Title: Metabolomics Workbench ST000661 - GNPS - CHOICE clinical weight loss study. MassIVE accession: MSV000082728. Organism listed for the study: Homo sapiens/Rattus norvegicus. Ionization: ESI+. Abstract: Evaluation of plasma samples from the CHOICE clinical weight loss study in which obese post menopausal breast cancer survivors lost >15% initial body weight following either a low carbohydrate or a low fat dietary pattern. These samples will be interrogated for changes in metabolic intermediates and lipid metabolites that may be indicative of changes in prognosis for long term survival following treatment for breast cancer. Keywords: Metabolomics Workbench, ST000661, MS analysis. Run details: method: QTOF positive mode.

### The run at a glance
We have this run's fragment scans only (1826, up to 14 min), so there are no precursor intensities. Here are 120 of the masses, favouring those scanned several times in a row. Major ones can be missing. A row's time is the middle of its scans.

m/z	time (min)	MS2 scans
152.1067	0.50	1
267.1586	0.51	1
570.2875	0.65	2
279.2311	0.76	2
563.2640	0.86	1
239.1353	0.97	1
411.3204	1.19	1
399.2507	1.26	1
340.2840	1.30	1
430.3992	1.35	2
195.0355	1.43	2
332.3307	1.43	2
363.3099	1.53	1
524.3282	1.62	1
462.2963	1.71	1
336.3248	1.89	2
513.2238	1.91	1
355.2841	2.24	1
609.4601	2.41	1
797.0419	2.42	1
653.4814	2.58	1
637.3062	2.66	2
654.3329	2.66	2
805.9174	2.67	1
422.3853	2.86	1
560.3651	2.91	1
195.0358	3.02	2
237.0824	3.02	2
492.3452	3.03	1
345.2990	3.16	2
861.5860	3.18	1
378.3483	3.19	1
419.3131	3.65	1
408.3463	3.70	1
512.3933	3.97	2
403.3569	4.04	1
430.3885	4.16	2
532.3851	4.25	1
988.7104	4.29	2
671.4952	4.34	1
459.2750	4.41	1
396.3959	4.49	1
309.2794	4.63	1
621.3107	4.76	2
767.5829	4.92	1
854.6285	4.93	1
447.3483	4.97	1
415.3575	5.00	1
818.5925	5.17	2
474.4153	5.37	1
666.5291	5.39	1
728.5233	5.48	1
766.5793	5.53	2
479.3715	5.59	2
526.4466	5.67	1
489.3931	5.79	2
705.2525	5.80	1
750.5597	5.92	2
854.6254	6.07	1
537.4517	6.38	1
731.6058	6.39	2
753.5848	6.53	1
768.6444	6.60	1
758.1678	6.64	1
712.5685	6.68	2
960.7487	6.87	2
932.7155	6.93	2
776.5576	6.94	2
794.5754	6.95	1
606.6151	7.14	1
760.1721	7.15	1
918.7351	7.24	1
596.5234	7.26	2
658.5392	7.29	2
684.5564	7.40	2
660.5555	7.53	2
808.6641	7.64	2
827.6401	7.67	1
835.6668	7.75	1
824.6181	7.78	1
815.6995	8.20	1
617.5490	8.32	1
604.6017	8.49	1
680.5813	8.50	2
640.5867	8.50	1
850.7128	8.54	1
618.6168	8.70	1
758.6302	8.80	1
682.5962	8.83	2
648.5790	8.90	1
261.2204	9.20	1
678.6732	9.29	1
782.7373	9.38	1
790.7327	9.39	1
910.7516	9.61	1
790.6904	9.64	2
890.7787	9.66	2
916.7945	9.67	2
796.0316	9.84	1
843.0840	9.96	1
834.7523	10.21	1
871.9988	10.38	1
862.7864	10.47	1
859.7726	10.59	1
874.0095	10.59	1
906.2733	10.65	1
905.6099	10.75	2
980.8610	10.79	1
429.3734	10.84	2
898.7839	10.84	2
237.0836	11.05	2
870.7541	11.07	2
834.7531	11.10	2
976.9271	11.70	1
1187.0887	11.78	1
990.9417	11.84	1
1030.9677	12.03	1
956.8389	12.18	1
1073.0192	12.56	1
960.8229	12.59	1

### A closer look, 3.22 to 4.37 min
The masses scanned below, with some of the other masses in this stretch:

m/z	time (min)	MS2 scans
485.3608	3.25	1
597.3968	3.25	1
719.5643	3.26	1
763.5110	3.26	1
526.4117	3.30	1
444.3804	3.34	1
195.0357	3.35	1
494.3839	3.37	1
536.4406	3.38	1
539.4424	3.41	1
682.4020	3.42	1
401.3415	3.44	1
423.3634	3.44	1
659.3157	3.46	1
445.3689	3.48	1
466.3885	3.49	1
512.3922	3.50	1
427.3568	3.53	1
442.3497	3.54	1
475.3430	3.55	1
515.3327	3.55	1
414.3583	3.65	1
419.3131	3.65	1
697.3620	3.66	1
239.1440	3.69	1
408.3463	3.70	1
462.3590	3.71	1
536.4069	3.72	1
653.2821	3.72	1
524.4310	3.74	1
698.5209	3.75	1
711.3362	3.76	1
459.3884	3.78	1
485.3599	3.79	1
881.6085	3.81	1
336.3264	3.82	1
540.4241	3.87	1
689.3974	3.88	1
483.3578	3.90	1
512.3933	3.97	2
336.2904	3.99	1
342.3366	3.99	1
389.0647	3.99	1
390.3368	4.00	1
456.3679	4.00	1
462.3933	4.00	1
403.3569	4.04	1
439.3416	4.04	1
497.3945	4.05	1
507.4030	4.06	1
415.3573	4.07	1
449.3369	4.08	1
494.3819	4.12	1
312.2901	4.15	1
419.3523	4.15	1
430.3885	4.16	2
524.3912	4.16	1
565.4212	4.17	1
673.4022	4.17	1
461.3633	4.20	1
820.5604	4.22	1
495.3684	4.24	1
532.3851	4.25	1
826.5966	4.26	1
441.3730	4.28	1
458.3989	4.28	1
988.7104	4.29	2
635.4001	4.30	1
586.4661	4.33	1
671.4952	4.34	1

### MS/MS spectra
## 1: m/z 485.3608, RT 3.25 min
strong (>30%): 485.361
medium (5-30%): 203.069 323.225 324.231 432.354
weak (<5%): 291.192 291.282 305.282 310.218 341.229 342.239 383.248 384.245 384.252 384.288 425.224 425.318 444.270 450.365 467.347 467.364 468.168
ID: Ion formula probably C29H50NaO4+. Another ion of the same compound would help confirm this.

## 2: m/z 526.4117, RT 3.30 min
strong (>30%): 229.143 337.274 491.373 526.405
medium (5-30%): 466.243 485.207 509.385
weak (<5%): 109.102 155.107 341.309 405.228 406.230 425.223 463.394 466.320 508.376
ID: Ranked ion formulas (unconfirmed): C30H56NO6+ 0.65. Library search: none.

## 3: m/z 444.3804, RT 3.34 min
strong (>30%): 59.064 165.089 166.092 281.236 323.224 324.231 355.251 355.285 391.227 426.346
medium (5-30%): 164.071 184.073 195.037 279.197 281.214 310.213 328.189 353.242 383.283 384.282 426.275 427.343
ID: No formula scored well. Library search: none.

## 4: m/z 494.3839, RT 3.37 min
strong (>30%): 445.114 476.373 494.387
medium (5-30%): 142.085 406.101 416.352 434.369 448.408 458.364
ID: Losses from the precursor: H2O to 476.373, 2 H2O to 458.364. Ion formula probably C29H52NO5+.
Structure candidates, most likely first: CCC(C(C)C)C(O)C(O)C(C)C1CCC2C3CNC(=O)C4CC(O)C(O)CC4(C)C3CCC12C as [M+H]+ 0.16; CCC(C(C)C)C(O)C(O)C(C)C1CCC2C3CC(=O)NC4CC(O)C(O)CC4(C)C3CCC12C as [M+H]+ 0.07; CC12CCC(O)CC1CCC1C3CC4OC5(CC(C)(C)C(C)(C)O5)C(C)(O)C4C3(C)CC(O)C12 as [M+NH4]+ 0.04; something else 0.73

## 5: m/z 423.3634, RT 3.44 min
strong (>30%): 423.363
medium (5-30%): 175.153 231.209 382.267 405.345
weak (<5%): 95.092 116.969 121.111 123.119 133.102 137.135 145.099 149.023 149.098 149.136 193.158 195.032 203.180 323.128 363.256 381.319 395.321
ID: Losses from the precursor: C3H6 to 381.319. Small ions: 133.102 C10H13+. No formula scored well. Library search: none.

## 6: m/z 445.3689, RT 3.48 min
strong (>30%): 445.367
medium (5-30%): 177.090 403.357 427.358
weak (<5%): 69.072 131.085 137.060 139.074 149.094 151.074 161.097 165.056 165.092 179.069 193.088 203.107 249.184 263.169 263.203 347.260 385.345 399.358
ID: Composition C29H49O3+; not identified further.

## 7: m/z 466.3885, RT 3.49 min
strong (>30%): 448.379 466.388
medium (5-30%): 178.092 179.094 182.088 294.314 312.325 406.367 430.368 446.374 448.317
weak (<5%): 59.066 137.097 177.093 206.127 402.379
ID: Composition C28H52NO4+; not identified further.

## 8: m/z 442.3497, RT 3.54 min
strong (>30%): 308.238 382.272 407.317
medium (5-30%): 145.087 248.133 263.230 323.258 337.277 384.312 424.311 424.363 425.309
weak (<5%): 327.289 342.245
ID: Composition C25H48NO5+; not identified further.

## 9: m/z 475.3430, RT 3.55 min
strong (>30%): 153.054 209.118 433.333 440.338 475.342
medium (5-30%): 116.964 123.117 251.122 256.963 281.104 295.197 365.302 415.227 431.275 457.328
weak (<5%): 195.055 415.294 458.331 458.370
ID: Losses from the precursor: C2H2O to 433.333. Small ions: 123.117 C9H15+. No formula scored well. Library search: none.

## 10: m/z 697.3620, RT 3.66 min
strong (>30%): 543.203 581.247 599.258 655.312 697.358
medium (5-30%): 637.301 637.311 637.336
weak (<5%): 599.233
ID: Ion C38H46FN8O4+; neutral C38H45FN8O4, RDBE 20; structure open.

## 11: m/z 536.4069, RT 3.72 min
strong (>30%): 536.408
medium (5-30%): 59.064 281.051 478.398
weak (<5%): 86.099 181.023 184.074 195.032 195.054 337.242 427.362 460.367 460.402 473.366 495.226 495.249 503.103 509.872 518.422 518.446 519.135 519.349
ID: Ion formula probably C28H59NO6P+.

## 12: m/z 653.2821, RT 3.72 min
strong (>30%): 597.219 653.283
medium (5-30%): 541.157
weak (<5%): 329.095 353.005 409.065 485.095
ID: Losses from the precursor: C4H8 to 597.219. Ranked ion formulas (unconfirmed): C36H40F3N2O6+ 0.40. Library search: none.

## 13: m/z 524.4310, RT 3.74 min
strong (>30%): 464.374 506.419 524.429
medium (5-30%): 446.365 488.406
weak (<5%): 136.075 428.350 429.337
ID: Ion formula probably C31H58NO5+.

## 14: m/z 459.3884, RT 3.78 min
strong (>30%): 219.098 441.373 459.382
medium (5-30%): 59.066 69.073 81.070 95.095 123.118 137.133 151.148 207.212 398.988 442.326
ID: Small ions: 151.148 C11H19+, 137.133 C10H17+, 81.070 C6H9+. No formula scored well. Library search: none.

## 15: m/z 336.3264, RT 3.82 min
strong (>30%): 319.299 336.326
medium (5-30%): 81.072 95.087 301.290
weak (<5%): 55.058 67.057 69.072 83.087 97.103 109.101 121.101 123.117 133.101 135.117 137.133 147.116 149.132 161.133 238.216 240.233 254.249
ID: Composition C22H42NO+; not identified further.

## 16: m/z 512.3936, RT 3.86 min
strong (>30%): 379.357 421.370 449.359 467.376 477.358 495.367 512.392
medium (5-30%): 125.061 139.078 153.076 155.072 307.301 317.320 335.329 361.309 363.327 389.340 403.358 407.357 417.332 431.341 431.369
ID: C29H54NO6+; most likely C29H50O6 as [M+NH4]+. No structure assigned.

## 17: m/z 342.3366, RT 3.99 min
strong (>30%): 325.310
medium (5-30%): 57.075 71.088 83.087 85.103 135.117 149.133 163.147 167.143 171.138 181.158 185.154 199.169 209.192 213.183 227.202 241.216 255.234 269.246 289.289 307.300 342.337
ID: Composition C21H44NO2+; not identified further.
Structure candidates for C21H40O2 [M+NH4]+, most likely first: 10-[(1R,2S)-2-octylcyclopropyl]decanoic acid, CCCCCCCCC1CC1CCCCCCCCCC(=O)O 0.10; something else 0.90

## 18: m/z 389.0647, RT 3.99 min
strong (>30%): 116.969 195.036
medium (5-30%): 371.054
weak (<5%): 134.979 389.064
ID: The ion at 195.036 would be the monomer if this is a proton-bound dimer. Losses from the precursor: H2O to 371.054. No formula scored well. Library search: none.

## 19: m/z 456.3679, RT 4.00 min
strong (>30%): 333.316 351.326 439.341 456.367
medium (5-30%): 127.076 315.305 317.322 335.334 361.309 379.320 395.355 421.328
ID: C26H50NO5+; most likely C26H46O5 as [M+NH4]+. No structure assigned.
Structure candidates for C26H46O5 [M+NH4]+, most likely first: CCCCCCCCCCCCCCCCCC=C1CC(CO)(COC(C)=O)OC1=O 0.46; something else 0.54

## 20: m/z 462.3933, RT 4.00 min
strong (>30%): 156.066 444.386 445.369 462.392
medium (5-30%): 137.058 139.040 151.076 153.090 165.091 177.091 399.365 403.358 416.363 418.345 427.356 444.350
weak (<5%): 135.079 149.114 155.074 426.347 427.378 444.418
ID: Composition C29H52NO3+; not identified further.

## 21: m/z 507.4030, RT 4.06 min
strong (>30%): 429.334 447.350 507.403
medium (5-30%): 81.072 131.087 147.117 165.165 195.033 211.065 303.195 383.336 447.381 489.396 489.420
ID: Losses from the precursor: H2O to 489.396. Ion formula probably C31H55O5+.

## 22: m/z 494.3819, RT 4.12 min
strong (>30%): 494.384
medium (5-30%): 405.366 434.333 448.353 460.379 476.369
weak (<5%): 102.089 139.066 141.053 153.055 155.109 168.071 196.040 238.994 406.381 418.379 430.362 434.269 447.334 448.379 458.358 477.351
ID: Losses from the precursor: CH2O2 to 448.379. No formula scored well. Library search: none.

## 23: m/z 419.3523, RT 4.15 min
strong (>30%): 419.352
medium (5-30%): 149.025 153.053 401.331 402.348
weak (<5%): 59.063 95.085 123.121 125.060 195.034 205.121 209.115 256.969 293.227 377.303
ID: Ion formula probably C27H47O3+. This scan alone may not settle the call.

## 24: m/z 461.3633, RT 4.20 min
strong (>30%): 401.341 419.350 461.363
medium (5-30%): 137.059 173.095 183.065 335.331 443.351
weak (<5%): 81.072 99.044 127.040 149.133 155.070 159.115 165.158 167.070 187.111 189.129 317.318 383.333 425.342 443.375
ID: Composition C29H49O4+; not identified further.

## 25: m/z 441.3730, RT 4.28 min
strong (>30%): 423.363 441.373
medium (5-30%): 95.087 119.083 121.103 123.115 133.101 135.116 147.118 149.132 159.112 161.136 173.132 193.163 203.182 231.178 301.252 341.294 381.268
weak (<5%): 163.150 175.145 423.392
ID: Composition C30H49O2+; not identified further.

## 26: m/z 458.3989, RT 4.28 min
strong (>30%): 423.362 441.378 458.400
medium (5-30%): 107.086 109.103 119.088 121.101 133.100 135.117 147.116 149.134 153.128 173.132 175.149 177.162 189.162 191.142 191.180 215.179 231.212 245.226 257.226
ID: C30H52NO2+; most likely C30H48O2 as [M+NH4]+. No structure assigned.

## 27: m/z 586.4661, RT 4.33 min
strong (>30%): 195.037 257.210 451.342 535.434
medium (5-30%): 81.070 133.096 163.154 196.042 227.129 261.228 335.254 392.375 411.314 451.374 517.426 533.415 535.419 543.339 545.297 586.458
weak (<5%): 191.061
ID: Small ions: 133.096 C5H13N2O2+, 81.070 C6H9+. No formula scored well. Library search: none.

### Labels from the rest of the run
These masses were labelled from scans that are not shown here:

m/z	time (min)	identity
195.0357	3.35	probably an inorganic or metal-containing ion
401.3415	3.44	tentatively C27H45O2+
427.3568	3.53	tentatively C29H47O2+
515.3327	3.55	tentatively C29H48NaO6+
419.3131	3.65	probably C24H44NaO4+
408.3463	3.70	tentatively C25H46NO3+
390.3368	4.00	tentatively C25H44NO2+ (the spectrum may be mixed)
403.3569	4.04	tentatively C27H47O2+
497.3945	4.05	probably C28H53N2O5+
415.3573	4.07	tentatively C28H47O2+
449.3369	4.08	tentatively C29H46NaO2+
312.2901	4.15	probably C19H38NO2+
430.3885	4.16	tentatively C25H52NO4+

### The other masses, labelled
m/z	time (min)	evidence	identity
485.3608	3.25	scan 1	tentatively C29H50NaO4+
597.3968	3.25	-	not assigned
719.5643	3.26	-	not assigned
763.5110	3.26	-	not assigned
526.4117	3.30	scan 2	not assigned
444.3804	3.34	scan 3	not assigned
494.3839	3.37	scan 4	tentatively C29H52NO5+
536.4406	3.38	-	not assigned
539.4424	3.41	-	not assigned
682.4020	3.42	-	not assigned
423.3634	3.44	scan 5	not assigned
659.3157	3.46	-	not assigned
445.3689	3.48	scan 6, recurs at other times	C29H49O3+ (perhaps background, or a peak's tail)
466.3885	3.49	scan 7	C28H52NO4+
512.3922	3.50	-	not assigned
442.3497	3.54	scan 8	C25H48NO5+
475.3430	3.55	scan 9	not assigned
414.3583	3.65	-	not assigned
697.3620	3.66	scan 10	C38H46FN8O4+
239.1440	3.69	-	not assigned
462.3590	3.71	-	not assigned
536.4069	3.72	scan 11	tentatively C28H59NO6P+
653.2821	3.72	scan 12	not assigned
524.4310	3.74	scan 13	tentatively C31H58NO5+
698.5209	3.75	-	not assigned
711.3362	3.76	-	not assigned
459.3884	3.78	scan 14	not assigned
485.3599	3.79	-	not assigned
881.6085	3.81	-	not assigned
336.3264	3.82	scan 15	C22H42NO+
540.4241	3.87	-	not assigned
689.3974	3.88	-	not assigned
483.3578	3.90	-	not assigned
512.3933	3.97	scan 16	probably C29H50O6 [M+NH4]+
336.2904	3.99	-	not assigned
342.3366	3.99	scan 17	C21H44NO2+
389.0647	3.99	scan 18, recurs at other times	not assigned (perhaps background, or a peak's tail)
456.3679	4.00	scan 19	probably C26H46O5 [M+NH4]+
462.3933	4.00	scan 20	C29H52NO3+
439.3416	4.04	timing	probably [M+H]+ of the molecule that gives 456.3679 (C26H46O5)
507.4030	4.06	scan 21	tentatively C31H55O5+
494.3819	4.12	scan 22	not assigned
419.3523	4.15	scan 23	tentatively C27H47O3+
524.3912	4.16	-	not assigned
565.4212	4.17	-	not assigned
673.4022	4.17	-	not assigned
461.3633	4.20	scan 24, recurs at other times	C29H49O4+ (perhaps background, or a peak's tail)
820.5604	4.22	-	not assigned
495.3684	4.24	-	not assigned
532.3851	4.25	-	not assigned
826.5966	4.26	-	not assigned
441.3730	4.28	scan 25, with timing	probably [M+H]+ of the molecule that gives 458.3989 (C30H48O2)
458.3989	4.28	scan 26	probably C30H48O2 [M+NH4]+
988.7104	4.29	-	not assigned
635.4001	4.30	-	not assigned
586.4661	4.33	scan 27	not assigned
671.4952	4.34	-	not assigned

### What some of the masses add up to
- At 4.00 min, 2 masses probably come from one molecule, C26H46O5: 456.3679 [M+NH4]+ and 439.3416 [M+H]+.
- At 4.28 min, 2 masses probably come from one molecule, C30H48O2: 458.3989 [M+NH4]+ and 441.3730 [M+H]+.